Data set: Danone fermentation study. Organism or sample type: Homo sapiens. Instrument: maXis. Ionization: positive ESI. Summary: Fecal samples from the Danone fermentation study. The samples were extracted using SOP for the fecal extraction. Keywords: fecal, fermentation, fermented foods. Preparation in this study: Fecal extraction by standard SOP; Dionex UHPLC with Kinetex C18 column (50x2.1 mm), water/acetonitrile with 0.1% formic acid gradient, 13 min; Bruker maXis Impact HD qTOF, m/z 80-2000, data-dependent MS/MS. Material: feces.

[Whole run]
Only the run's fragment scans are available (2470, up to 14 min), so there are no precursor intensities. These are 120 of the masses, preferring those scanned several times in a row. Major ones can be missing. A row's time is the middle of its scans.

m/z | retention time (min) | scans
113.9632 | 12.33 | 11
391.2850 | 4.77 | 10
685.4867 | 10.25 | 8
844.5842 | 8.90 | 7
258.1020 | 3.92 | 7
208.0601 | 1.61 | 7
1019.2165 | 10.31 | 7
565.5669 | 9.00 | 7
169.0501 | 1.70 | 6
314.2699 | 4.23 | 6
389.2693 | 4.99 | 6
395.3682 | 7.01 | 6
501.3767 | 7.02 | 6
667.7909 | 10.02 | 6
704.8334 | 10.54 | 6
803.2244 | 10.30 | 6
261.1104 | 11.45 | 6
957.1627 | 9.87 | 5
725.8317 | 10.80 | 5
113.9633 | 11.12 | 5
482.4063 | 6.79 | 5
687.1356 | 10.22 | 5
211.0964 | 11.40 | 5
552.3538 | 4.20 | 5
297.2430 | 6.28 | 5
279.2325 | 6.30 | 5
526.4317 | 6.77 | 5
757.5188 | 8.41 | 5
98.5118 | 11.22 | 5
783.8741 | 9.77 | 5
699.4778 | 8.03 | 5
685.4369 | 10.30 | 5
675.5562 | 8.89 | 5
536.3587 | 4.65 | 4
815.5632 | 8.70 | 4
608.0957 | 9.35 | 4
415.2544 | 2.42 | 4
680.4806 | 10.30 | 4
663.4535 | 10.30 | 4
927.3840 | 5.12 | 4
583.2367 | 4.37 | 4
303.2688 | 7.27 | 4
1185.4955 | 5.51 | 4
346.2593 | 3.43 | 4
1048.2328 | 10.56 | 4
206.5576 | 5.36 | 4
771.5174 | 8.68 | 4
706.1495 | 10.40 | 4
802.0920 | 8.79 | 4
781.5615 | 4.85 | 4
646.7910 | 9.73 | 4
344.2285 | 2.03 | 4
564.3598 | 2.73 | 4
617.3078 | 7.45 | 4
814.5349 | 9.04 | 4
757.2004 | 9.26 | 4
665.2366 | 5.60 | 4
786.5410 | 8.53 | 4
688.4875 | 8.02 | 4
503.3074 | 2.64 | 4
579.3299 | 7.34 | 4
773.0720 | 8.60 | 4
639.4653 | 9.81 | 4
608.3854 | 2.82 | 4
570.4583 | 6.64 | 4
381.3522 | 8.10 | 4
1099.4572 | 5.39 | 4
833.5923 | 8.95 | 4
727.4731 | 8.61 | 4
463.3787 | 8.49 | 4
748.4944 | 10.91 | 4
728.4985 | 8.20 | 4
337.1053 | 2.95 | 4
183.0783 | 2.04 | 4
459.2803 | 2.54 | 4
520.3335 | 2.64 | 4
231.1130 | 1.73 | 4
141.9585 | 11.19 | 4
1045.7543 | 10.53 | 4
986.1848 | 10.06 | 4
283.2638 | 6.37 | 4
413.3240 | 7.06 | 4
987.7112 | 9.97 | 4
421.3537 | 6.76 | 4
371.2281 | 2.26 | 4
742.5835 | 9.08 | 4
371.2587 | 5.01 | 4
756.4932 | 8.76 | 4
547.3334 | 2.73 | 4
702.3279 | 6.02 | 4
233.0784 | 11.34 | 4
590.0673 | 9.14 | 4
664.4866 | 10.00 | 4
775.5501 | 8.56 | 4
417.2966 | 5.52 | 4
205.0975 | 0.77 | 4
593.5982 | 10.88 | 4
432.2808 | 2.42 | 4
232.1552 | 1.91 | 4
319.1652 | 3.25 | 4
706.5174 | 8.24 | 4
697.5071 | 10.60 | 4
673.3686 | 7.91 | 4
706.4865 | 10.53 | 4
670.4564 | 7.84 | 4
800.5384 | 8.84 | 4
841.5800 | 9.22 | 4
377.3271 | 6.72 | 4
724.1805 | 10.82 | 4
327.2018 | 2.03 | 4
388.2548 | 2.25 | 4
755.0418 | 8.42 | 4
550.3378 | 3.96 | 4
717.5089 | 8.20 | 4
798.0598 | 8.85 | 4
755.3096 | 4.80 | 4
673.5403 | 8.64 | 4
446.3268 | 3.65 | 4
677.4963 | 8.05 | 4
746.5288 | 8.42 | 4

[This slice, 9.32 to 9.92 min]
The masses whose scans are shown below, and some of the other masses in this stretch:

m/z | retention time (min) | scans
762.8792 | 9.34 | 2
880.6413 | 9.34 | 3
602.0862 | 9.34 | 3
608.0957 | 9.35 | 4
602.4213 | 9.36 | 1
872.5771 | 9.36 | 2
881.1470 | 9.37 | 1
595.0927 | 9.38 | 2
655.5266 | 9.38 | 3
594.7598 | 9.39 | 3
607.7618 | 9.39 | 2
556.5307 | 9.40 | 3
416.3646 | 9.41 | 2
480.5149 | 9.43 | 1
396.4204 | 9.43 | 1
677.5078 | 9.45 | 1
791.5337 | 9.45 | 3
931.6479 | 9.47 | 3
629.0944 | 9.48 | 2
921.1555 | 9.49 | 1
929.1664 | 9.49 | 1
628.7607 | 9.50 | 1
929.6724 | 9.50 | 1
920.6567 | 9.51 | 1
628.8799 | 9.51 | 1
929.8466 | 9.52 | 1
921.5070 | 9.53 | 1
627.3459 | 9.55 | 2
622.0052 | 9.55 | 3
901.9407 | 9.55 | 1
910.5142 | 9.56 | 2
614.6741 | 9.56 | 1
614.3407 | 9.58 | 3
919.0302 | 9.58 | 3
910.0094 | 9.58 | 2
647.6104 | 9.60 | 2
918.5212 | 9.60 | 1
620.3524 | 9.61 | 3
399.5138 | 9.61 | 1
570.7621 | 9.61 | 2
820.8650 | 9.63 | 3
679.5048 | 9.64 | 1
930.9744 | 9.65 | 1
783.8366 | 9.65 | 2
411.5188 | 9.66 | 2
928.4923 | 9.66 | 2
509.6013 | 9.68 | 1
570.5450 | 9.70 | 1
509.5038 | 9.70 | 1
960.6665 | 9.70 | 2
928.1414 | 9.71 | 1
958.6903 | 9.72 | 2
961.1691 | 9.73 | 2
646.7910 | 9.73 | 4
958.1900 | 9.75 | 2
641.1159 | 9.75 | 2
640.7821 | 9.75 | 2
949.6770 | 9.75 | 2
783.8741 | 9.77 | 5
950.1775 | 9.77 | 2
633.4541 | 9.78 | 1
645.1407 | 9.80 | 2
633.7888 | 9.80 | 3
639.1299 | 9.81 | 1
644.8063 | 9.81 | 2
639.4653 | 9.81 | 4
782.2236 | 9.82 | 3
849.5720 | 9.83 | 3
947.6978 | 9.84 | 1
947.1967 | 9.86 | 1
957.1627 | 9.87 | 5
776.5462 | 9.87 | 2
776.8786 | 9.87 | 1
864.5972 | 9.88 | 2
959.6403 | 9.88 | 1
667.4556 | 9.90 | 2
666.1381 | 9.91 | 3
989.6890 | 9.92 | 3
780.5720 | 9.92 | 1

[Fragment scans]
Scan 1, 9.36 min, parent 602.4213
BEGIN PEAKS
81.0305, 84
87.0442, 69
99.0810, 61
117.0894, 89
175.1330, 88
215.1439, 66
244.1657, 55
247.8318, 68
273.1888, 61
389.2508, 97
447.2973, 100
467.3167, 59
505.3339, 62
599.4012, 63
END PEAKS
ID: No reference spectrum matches. No confident formula. By mass alone: 99.0810 C6H11O+, 87.0442 C4H7O2+.

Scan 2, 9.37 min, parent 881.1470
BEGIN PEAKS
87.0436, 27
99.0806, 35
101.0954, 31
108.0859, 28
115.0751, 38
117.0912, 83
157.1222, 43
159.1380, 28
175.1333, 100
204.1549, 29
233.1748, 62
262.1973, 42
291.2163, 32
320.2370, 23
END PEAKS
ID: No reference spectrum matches. No confident formula. By mass alone: 159.1380 C9H19O2+, 157.1222 C9H17O2+, 117.0912 C6H13O2+, 115.0751 C6H11O2+, 99.0806 C6H11O+, 87.0436 C4H7O2+.

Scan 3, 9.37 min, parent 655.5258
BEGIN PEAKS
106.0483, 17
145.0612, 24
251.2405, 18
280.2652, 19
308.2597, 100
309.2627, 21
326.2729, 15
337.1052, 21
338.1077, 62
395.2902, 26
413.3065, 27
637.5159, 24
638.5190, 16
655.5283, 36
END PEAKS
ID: C37H71N2O7+; most likely C37H70N2O7 as [M+H]+. No structure assigned.

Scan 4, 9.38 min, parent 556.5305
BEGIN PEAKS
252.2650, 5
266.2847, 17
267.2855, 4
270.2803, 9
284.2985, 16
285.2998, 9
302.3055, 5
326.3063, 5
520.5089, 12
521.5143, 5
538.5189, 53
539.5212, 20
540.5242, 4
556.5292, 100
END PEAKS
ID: Probably Cer 34:0;O3, C34H69NO4, as [M+H]+.
Peak assignments:
266.2847 C18H36N+
302.3055 C18H40NO2+
326.3063 C20H40NO2+
520.5089 C34H66NO2+ loss of 2 H2O
538.5189 C34H68NO3+ loss of H2O
556.5292 precursor

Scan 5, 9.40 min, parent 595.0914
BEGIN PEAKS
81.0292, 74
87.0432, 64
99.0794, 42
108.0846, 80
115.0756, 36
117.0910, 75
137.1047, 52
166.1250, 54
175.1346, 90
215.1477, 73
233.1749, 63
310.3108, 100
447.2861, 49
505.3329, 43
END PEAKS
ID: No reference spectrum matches. No confident formula. By mass alone: 117.0910 C6H13O2+, 115.0756 C6H11O2+.

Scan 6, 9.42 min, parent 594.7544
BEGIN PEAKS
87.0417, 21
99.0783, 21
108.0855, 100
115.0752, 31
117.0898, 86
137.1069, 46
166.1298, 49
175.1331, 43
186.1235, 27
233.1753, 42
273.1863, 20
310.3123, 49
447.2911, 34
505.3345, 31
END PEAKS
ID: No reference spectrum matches. No confident formula. By mass alone: 137.1069 C8H13N2+, 115.0752 C6H11O2+.

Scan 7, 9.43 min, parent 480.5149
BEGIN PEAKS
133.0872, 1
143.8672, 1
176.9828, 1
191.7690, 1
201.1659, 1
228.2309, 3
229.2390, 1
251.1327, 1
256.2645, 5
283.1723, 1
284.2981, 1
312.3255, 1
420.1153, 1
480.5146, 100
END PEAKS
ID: Best ion formula, uncertain: C32H66NO+.

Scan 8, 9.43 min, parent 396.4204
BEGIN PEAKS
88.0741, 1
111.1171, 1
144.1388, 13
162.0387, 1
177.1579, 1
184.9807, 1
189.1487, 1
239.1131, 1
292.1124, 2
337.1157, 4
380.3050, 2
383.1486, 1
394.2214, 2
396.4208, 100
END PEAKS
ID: Best ion formula, uncertain: C26H54NO+.
Peak assignments:
111.1171 C8H15+
144.1388 C8H18NO+
396.4208 precursor

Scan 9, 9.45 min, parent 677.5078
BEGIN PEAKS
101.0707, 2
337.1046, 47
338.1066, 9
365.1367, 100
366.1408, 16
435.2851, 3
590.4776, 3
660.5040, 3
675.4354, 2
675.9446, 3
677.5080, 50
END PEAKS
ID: Elutes with scan 3, and the two masses fit one molecule, C37H70N2O7, as [M+H]+ there and [M+Na]+ here. That would make the ion C37H70N2NaO7+.

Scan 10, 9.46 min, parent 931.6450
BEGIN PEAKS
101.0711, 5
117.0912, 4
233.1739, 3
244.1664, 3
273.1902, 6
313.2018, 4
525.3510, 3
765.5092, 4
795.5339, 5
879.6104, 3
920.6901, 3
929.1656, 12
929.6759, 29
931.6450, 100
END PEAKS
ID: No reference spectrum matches. No confident formula. By mass alone: 117.0912 C6H13O2+, 101.0711 C4H9N2O+.

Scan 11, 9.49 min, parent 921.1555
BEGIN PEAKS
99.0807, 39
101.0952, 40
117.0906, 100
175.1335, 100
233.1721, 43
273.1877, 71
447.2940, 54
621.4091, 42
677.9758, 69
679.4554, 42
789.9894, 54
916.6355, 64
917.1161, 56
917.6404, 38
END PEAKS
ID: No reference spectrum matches. No confident formula. By mass alone: 117.0906 C6H13O2+, 99.0807 C6H11O+.

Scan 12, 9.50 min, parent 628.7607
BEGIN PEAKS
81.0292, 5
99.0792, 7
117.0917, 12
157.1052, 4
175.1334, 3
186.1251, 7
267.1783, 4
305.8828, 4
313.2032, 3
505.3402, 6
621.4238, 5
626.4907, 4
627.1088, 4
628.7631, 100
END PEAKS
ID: Reads as inorganic or metal-containing ion. A better scan would help confirm this.

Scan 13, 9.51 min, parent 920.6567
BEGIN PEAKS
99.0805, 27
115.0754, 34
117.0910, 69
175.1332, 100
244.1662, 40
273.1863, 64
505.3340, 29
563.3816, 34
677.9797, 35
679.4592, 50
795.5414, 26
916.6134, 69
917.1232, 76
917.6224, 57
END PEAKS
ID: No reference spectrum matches. No confident formula. By mass alone: 117.0910 C6H13O2+, 115.0754 C6H11O2+, 99.0805 C6H11O+.

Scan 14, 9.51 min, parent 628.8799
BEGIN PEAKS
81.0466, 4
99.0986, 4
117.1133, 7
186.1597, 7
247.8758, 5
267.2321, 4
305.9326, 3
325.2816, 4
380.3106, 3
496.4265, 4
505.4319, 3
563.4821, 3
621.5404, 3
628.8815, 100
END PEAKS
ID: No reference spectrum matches. No confident formula. By mass alone: 117.1133 C4H13N4+.

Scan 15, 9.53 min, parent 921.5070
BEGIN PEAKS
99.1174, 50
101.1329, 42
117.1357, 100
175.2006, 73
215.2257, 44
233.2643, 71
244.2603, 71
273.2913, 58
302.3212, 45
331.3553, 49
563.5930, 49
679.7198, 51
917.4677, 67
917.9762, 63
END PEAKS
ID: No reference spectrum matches. No confident formula. By mass alone: 101.1329 C7H17+, 99.1174 C7H15+.

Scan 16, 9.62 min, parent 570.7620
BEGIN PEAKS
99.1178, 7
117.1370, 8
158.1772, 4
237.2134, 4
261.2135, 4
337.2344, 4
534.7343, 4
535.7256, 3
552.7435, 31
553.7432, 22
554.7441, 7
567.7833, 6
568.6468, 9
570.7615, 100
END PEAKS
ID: Reads as inorganic or metal-containing ion.

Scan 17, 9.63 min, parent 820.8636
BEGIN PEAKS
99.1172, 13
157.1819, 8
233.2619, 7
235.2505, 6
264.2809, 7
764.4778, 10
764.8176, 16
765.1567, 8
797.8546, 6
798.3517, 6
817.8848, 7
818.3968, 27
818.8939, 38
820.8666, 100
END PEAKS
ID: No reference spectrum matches. No confident formula. By mass alone: 99.1172 C7H15+.

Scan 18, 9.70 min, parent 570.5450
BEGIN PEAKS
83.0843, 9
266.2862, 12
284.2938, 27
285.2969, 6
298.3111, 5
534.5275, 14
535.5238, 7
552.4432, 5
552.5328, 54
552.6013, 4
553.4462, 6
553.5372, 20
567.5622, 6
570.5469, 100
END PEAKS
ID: Probably Cer 35:0;O3, C35H71NO4, as [M+H]+.
Peak assignments:
284.2938 C18H38NO+
298.3111 C19H40NO+
552.5328 C35H70NO3+ loss of H2O
570.5469 precursor

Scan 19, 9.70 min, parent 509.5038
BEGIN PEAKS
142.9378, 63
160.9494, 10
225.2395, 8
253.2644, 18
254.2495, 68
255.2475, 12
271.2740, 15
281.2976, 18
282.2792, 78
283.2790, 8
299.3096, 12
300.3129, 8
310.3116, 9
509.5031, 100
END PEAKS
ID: The ion is C32H65N2O2+. A better scan would help confirm this.

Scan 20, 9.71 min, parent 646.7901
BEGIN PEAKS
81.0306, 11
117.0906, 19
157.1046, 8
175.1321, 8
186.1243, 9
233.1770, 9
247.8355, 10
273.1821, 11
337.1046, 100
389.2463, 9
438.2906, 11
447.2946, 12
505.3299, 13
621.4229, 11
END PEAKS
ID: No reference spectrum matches. No confident formula. By mass alone: 117.0906 C6H13O2+.

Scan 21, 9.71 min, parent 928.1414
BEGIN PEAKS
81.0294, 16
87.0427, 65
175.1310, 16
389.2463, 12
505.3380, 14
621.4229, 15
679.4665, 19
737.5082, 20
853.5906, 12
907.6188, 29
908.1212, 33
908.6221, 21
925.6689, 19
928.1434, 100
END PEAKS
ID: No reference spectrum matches. No confident formula.

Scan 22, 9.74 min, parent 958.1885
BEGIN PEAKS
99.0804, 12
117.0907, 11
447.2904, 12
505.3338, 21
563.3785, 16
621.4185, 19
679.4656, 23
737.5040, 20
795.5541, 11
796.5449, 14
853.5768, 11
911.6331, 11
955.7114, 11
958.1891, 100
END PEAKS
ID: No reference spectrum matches. No confident formula. By mass alone: 117.0907 C6H13O2+, 99.0804 C6H11O+.

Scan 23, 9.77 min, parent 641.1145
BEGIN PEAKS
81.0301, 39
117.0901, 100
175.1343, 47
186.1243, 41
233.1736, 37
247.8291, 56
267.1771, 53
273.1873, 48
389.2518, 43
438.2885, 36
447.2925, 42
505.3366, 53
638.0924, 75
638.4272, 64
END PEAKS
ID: Best ion formula, uncertain: C30H25O16+. A better scan would help confirm this. Some main peaks are unassigned, so the spectrum may be mixed.

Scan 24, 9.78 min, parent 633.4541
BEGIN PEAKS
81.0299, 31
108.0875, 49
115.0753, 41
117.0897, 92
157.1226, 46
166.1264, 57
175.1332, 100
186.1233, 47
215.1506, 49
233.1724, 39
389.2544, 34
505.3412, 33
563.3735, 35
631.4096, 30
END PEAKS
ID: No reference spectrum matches. No confident formula. By mass alone: 157.1226 C9H17O2+, 115.0753 C6H11O2+.

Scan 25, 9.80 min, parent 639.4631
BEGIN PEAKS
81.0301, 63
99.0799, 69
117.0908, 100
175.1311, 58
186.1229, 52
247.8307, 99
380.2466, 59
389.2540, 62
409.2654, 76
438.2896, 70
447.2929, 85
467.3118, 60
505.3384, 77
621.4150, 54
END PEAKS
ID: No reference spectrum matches. No confident formula. By mass alone: 117.0908 C6H13O2+.

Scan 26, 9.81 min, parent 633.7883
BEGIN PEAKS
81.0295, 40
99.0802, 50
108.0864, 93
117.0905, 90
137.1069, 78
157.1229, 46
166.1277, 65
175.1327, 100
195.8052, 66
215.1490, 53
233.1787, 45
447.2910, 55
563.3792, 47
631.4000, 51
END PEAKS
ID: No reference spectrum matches. No confident formula. By mass alone: 137.1069 C8H13N2+, 99.0802 C6H11O+.

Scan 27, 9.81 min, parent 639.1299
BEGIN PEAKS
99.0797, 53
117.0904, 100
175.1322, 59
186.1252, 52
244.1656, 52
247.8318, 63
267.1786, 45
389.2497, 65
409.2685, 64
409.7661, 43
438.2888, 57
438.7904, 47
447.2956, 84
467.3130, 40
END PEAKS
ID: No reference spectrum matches. No confident formula.

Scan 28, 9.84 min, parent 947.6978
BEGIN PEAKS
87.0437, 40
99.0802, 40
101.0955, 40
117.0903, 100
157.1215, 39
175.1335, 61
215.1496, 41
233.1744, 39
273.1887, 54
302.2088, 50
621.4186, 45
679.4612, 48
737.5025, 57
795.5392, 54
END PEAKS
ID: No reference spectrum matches. No confident formula. By mass alone: 99.0802 C6H11O+, 87.0437 C4H7O2+.

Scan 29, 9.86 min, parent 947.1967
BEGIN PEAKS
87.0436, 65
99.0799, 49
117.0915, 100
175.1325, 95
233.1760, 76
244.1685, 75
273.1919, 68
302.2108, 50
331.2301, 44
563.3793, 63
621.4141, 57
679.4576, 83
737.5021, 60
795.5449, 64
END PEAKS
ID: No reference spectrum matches. No confident formula. By mass alone: 117.0915 C6H13O2+, 87.0436 C4H7O2+.

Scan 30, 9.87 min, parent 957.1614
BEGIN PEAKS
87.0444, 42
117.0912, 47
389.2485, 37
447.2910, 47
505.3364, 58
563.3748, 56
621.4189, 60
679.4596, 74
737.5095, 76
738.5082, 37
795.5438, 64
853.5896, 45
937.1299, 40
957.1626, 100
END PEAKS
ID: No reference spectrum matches. No confident formula. By mass alone: 117.0912 C6H13O2+, 87.0444 C4H7O2+.

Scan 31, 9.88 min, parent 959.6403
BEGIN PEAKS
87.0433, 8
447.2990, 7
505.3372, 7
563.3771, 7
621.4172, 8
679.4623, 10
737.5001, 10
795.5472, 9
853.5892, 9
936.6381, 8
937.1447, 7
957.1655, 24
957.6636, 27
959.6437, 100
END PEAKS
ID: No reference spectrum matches. No confident formula.

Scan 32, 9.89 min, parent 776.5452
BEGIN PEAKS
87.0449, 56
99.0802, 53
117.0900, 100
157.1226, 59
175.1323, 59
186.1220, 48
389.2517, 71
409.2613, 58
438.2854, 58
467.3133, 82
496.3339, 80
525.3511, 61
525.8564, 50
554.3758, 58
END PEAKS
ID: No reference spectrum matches. No confident formula. By mass alone: 157.1226 C9H17O2+, 99.0802 C6H11O+.

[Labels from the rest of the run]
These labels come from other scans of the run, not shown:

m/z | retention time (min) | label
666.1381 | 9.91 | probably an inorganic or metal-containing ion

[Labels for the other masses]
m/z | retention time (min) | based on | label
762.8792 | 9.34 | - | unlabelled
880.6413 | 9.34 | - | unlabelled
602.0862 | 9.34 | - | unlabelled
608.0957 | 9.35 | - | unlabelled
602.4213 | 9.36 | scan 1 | unlabelled
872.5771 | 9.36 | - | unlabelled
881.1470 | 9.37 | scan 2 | unlabelled
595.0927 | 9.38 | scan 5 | unlabelled
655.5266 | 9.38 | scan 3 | probably C37H70N2O7 [M+H]+
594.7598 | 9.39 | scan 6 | unlabelled
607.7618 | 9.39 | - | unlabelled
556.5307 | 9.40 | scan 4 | likely Cer 34:0;O3, C34H69NO4 [M+H]+
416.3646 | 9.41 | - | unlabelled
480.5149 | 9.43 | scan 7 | tentatively C32H66NO+
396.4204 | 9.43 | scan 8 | tentatively C26H54NO+
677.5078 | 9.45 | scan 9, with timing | probably [M+Na]+ of the molecule that gives 655.5266 (C37H70N2O7)
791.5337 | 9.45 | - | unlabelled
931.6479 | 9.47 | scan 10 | unlabelled
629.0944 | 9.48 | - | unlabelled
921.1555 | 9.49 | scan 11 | unlabelled
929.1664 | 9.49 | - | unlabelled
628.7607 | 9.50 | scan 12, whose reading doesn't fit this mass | unlabelled
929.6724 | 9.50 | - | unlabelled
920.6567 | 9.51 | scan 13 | unlabelled
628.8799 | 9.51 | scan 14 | unlabelled
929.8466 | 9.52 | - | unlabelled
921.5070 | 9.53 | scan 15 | unlabelled
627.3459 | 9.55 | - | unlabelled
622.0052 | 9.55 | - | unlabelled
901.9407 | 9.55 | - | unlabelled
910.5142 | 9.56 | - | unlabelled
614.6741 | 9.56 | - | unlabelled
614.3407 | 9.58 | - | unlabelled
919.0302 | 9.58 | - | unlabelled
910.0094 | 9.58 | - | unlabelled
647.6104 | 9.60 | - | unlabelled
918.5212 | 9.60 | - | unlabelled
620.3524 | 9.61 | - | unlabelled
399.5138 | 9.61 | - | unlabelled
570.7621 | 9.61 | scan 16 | probably an inorganic or metal-containing ion
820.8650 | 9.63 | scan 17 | unlabelled
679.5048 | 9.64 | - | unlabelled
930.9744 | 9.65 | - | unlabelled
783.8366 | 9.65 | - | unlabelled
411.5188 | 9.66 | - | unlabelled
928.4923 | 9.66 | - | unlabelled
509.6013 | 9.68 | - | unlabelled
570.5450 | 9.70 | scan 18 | likely Cer 35:0;O3, C35H71NO4 [M+H]+
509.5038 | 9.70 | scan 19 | probably C32H65N2O2+
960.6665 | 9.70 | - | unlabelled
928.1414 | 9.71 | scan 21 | unlabelled
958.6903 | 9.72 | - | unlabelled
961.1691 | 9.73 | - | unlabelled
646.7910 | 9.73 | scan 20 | unlabelled
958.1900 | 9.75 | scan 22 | unlabelled
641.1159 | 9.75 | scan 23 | tentatively C30H25O16+ (the spectrum may be mixed)
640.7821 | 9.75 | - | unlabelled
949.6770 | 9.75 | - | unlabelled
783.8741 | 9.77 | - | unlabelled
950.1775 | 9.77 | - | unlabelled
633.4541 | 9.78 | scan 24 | unlabelled
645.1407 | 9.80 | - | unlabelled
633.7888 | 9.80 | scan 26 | unlabelled
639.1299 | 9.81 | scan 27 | unlabelled
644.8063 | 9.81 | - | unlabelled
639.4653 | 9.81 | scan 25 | unlabelled
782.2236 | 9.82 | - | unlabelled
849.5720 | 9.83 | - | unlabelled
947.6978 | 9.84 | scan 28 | unlabelled
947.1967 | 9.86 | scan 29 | unlabelled
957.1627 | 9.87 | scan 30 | unlabelled
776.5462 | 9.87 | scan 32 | unlabelled
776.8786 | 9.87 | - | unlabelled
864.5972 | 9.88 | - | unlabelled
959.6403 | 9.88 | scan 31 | unlabelled
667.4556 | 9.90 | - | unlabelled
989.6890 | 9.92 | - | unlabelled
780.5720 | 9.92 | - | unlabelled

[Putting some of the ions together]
- At 9.38 min, 2 masses probably come from one molecule, C37H70N2O7: 655.5266 [M+H]+ and 677.5078 [M+Na]+.